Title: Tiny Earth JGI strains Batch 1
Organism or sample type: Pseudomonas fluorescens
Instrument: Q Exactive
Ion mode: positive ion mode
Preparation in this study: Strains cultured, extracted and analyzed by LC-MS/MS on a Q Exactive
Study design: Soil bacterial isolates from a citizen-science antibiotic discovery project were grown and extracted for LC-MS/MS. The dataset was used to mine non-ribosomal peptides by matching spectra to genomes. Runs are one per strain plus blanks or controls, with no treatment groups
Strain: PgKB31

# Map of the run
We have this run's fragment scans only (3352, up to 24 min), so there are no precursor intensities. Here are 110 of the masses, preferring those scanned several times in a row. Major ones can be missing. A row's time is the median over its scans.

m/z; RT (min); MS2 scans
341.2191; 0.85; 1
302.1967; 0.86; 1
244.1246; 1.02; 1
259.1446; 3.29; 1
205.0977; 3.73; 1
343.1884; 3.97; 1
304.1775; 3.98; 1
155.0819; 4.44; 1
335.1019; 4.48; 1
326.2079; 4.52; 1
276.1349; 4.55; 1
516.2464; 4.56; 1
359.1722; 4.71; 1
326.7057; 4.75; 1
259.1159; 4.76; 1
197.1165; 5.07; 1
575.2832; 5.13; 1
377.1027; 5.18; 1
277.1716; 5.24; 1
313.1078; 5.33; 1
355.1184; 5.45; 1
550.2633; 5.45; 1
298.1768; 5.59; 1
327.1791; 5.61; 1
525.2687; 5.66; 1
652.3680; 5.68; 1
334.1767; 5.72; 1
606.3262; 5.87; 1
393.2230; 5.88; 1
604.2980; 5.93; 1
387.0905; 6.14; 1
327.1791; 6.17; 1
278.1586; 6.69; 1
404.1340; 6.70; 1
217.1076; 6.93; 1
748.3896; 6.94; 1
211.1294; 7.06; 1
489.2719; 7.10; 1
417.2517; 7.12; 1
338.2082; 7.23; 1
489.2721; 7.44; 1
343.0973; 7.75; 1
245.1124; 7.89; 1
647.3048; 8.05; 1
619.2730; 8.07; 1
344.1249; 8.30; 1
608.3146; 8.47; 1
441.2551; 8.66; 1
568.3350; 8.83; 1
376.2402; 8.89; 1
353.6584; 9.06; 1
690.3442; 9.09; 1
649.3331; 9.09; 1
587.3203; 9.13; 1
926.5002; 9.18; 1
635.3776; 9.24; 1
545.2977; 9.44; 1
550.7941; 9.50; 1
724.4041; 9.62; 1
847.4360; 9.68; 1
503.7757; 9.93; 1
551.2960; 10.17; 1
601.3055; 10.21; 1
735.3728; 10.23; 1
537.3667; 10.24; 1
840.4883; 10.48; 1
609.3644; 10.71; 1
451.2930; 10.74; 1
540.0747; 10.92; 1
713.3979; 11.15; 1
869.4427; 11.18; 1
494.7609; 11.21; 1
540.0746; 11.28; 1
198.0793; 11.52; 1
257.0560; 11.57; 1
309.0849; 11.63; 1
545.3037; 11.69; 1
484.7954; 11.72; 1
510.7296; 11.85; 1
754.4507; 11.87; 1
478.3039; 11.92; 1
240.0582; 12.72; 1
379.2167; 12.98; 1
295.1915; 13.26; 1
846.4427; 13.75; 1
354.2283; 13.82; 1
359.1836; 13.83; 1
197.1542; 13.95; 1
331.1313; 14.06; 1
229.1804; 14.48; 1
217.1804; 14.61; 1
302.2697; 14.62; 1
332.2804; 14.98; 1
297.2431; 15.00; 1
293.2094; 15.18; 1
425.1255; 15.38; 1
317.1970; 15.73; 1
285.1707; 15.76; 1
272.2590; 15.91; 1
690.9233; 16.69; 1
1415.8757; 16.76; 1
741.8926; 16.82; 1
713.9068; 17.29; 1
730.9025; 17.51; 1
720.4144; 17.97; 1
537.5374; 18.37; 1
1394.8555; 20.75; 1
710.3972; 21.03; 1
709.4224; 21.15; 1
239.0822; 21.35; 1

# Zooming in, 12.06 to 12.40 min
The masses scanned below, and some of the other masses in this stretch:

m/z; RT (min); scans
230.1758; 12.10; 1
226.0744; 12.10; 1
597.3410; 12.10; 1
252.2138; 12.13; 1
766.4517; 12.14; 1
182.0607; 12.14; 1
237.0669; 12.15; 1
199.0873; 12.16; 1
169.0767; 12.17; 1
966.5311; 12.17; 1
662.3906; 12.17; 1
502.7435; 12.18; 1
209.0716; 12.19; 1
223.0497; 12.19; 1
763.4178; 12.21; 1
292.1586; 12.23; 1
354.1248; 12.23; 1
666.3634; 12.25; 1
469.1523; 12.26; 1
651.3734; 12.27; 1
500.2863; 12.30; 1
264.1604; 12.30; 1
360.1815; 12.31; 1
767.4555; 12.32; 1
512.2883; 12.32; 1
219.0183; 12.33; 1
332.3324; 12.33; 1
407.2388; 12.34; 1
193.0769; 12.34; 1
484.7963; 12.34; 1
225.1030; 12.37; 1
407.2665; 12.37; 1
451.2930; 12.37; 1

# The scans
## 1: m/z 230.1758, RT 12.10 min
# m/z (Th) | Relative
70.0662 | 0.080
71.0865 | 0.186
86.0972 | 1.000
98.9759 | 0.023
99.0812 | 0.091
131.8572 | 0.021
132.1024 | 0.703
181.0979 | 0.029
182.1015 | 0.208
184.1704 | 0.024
Ion C12H24NO3+, likely [M+H]+ of C12H23NO3; structure open. Estimated probability 0.94. Class: Carboxylic acids and derivatives.
Fragment ions:
- 132.1024 = C6H14NO2+ (loss of C6H10O)
- 99.0812 = C6H11O+
- 86.0972 = C5H12N+
- 71.0865 = C5H11+
- 70.0662 = C4H8N+

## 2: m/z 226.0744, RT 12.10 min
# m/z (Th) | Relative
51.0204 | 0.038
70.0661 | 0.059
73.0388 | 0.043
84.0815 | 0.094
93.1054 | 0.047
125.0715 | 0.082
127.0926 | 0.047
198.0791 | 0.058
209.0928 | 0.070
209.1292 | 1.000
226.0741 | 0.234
Low-mass fragments fit 125.0715 C6H9N2O+, 84.0815 C5H10N+.

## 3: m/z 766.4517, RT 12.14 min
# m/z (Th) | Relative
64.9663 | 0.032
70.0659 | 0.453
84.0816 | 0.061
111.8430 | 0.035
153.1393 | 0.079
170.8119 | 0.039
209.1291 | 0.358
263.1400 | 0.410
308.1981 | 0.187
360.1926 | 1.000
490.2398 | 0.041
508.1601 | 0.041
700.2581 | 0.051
Ion C40H60N7O8+, likely [M+H]+ of C40H59N7O8; structure open. Estimated probability 0.95.
Fragment ions:
- 360.1926 = C19H26N3O4+
- 308.1981 = C16H26N3O3+
- 263.1400 = C14H19N2O3+
- 209.1291 = C11H17N2O2+
- 153.1393 = C9H17N2+
- 84.0816 = C5H10N+
- 70.0659 = C4H8N+

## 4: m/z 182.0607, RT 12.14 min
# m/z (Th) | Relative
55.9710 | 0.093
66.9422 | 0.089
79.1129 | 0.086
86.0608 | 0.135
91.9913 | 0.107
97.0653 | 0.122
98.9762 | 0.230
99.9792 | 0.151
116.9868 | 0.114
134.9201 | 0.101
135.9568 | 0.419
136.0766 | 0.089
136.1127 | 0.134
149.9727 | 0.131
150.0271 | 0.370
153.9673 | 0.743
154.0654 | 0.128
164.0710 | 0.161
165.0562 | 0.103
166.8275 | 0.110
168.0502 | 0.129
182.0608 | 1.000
Tentative composition C12H8NO+. Another ion of the same compound would help confirm this.

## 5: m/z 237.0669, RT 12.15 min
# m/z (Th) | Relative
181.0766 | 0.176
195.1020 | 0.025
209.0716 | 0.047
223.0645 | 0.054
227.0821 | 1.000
Ion formula C14H9N2O2+; adduct and structure open. Much of the strong signal is not assigned to this ion.

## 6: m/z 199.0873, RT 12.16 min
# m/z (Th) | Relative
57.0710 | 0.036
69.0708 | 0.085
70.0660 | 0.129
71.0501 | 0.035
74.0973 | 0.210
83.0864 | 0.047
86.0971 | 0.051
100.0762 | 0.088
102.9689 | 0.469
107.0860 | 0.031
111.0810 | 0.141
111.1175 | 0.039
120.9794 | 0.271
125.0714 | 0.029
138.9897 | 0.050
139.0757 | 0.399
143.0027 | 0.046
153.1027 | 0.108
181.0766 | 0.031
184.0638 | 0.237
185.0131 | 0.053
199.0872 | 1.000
Ion C12H11N2O+, likely [M+H]+ of C12H10N2O; structure open.

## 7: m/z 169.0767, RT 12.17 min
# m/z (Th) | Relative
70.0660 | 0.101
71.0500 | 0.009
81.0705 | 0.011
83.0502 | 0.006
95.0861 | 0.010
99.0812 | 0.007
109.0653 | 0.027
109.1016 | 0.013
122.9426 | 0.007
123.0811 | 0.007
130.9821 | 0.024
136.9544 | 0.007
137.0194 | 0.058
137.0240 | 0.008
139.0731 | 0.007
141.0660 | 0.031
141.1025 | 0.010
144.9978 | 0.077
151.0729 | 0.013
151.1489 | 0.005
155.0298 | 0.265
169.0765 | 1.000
Tentative composition C11H9N2+. Possibly formed in the source.

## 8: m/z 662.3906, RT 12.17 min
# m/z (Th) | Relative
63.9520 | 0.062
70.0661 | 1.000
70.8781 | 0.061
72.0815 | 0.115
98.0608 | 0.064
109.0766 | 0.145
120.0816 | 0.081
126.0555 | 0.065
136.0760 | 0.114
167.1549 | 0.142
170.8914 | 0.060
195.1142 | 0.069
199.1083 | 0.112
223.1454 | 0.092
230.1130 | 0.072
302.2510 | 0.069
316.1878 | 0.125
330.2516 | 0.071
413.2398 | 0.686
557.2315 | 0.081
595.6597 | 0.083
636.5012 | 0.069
Low-mass fragments fit 167.1549 C10H19N2+, 136.0760 C8H10NO+, 126.0555 C6H8NO2+, 120.0816 C8H10N+, 109.0766 C6H9N2+, 98.0608 C5H8NO+, 72.0815 C4H10N+.

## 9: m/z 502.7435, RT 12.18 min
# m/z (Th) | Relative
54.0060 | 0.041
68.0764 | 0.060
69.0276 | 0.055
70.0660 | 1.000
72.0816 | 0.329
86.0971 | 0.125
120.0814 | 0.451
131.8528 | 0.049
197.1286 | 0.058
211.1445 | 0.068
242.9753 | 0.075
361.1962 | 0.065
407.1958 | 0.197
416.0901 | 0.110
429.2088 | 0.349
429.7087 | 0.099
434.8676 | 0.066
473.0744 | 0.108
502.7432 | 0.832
Low-mass fragments fit 120.0814 C8H10N+, 86.0971 C5H12N+.

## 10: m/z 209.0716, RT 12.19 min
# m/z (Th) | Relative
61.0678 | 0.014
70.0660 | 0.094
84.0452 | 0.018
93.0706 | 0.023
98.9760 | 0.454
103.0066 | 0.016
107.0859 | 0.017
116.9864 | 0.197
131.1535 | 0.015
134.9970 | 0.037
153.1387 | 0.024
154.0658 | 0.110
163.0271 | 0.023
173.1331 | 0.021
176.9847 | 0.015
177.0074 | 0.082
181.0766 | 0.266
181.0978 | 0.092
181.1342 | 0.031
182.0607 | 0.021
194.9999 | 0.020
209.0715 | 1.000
Tentative composition C13H9N2O+. Possibly formed in the source.

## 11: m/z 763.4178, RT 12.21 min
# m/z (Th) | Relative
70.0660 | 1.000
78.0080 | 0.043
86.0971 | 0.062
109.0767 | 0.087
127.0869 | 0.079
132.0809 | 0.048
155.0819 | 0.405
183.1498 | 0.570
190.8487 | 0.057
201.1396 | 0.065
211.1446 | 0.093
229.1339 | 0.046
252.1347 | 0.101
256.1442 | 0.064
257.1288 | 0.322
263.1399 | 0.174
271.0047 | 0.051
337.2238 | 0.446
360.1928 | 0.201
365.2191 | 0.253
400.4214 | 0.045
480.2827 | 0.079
Low-mass fragments fit 155.0819 C7H11N2O2+, 127.0869 C6H11N2O+, 109.0767 C6H9N2+, 86.0971 C5H12N+.

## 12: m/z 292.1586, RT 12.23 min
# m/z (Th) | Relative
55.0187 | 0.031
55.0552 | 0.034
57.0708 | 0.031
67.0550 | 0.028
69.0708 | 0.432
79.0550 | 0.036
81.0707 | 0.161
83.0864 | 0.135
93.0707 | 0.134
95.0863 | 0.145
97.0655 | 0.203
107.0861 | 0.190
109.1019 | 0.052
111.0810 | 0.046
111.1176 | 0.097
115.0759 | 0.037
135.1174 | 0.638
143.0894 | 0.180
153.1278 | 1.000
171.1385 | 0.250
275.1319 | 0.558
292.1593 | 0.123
Ion formula C13H26NO4S+; adduct and structure open. Estimated probability 0.99.
Fragment ions:
- 292.1593 = C13H26NO4S+ (precursor)
- 275.1319 = C13H23O4S+ (loss of NH3)
- 171.1385 = C10H19O2+
- 153.1278 = C10H17O+
- 143.0894 = C8H15S+
- 135.1174 = C10H15+
- 111.1176 = C8H15+
- 111.0810 = C7H11O+
- 109.1019 = C8H13+
- 107.0861 = C8H11+
- 97.0655 = C6H9O+
- 95.0863 = C7H11+
- 93.0707 = C7H9+
- 83.0864 = C6H11+
- 81.0707 = C6H9+
- 69.0708 = C5H9+

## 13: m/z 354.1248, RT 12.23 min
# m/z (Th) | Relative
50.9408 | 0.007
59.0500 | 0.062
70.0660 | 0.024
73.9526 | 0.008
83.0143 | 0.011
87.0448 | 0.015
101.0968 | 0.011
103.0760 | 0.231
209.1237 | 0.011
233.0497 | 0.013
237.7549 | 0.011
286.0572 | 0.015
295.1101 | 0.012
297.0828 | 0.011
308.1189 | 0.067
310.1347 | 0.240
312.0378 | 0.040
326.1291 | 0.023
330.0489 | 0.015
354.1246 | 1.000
Likely 4-(2,6-dipyridin-2-yl-4-pyridinyl)benzoic acid, O=C(O)c1ccc(-c2cc(-c3ccccn3)nc(-c3ccccn3)c2)cc1 (C22H15N3O2, [M+H]+).

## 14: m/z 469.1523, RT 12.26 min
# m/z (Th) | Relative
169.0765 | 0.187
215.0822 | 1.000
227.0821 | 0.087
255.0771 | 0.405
Tentative composition C26H21N4O5+. Estimated probability 0.84.
Fragment ions:
- 255.0771 = C14H11N2O3+
- 227.0821 = C13H11N2O2+
- 215.0822 = C12H11N2O2+
- 169.0765 = C11H9N2+

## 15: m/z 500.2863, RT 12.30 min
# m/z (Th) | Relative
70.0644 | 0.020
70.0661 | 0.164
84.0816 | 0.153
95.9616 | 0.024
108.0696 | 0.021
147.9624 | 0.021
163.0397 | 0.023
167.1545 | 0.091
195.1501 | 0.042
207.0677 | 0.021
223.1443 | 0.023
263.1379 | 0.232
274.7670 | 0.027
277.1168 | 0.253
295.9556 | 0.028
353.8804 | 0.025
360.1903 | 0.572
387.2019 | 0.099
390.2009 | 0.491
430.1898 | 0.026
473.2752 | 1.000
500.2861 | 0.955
Best formula C24H36F3N5O3 as [M+H]+; not identified further.
Fragment ions:
- 500.2861 = C24H37F3N5O3+ (precursor)
- 473.2752 = C23H36F3N4O3+ (loss of HCN)
- 387.2019 = C18H26F3N4O2+
- 360.1903 = C17H25F3N3O2+
- 277.1168 = C12H16F3N2O2+
- 263.1379 = C12H18F3N2O+
- 167.1545 = C10H19N2+
- 84.0816 = C5H10N+
- 70.0661 = C4H8N+

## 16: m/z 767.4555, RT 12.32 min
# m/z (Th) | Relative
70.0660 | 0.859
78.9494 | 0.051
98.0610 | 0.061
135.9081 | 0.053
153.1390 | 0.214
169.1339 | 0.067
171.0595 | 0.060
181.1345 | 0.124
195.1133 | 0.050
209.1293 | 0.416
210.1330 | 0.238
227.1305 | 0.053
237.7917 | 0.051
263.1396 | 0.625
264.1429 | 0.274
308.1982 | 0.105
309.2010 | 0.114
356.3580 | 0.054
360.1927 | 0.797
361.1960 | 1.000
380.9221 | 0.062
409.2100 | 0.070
Ion C40H60N7O8+, likely [M+H]+ of C40H59N7O8; structure open. The selected precursor is its M+1 isotope peak. Estimated probability 0.78.

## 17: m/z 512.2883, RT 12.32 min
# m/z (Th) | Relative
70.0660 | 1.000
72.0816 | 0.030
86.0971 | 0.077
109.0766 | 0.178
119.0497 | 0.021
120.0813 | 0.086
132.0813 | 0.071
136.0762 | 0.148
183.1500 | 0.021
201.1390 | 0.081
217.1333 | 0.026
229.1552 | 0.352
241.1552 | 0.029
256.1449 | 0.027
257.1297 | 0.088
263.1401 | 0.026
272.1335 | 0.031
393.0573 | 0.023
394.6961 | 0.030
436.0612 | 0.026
Ion formula C27H38N5O5+; adduct and structure open. Estimated probability 0.95.
Fragment ions:
- 257.1297 = C15H17N2O2+
- 229.1552 = C11H21N2O3+
- 201.1390 = C13H17N2+
- 136.0762 = C8H10NO+
- 132.0813 = C9H10N+
- 120.0813 = C8H10N+
- 109.0766 = C6H9N2+
- 86.0971 = C5H12N+
- 70.0660 = C4H8N+

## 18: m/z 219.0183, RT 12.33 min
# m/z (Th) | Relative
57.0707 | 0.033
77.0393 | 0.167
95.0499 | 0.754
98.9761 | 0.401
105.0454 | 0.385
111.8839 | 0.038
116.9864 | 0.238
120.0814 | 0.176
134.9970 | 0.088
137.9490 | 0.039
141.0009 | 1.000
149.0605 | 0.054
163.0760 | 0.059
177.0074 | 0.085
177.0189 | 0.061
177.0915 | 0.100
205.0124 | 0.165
Low-mass fragments fit 105.0454 C6H5N2+.

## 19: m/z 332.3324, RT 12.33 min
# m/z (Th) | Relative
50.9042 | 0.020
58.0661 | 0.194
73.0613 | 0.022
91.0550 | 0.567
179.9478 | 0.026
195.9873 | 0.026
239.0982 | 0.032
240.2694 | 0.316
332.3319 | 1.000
[M]+ of C23H42N: Benzyl-dimethyl-tetradecylammonium, CCCCCCCCCCCCCC[N+](C)(C)Cc1ccccc1, or an isomer much like it. Estimated probability 0.96.
Fragment ions:
- 332.3319 = C23H42N+ (precursor)
- 240.2694 = C16H34N+ (loss of C7H8)
- 91.0550 = C7H7+
- 58.0661 = C3H8N+

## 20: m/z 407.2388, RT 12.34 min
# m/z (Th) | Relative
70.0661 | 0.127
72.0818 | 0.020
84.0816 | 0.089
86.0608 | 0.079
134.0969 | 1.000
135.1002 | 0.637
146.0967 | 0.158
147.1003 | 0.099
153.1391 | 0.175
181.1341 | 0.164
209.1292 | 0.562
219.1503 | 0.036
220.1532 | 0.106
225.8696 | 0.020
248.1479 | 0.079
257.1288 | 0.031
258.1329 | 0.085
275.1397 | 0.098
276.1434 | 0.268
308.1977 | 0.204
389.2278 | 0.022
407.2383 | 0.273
Low-mass fragments fit 153.1391 C9H17N2+, 146.0967 C10H12N+, 134.0969 C9H12N+, 86.0608 C4H8NO+.

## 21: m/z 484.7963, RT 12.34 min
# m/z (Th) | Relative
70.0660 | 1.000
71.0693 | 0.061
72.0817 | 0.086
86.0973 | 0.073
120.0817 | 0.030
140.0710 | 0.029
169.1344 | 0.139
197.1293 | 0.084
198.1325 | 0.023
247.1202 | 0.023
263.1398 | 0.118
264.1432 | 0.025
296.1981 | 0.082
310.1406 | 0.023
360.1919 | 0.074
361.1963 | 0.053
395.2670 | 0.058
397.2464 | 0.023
Low-mass fragments fit 169.1344 C9H17N2O+, 86.0973 C5H12N+.

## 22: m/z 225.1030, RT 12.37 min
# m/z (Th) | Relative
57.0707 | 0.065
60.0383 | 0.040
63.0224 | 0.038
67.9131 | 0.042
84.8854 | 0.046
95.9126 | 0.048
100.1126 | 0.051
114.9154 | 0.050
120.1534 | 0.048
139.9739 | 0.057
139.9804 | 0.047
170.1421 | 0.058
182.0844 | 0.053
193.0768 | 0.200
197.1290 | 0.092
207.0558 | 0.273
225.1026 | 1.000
Neutral losses: CH4O to 193.0768.

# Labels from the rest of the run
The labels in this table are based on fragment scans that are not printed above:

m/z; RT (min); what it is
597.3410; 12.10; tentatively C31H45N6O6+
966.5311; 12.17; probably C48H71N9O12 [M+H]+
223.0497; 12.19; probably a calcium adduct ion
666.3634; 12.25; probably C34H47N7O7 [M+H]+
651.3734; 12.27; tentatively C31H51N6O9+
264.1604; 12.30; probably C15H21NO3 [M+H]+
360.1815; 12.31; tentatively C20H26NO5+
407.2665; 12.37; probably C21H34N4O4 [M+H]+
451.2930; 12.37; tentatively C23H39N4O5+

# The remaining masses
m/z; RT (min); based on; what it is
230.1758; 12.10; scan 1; probably C12H23NO3 [M+H]+
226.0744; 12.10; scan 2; not assigned
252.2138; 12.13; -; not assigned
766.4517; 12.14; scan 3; probably C40H59N7O8 [M+H]+
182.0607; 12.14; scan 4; tentatively C12H8NO+
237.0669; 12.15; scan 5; probably C14H9N2O2+ (the spectrum may be mixed)
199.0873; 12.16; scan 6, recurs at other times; probably C12H10N2O [M+H]+ (perhaps background, or a peak's tail)
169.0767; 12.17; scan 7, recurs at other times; tentatively C11H9N2+ (perhaps background, or a peak's tail)
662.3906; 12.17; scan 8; not assigned
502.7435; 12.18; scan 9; not assigned
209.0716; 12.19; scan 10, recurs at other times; tentatively C13H9N2O+ (perhaps background, or a peak's tail)
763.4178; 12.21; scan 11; not assigned
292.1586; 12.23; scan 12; C13H26NO4S+
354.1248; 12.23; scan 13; likely 4-(2,6-dipyridin-2-yl-4-pyridinyl)benzoic acid, C22H15N3O2 [M+H]+
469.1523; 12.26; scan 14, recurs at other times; tentatively C26H21N4O5+ (perhaps background, or a peak's tail)
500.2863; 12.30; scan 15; probably C24H36F3N5O3 [M+H]+
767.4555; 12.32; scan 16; perhaps an isotope peak of C40H60N7O8+
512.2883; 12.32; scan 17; C27H38N5O5+
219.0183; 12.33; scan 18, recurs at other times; not assigned (perhaps background, or a peak's tail)
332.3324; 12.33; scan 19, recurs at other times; Benzyl-dimethyl-tetradecylammonium or an isomer, C23H42N [M]+, usually a lab contaminant (perhaps background, or a peak's tail)
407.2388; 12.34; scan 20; not assigned
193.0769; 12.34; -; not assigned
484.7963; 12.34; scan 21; not assigned
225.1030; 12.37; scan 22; not assigned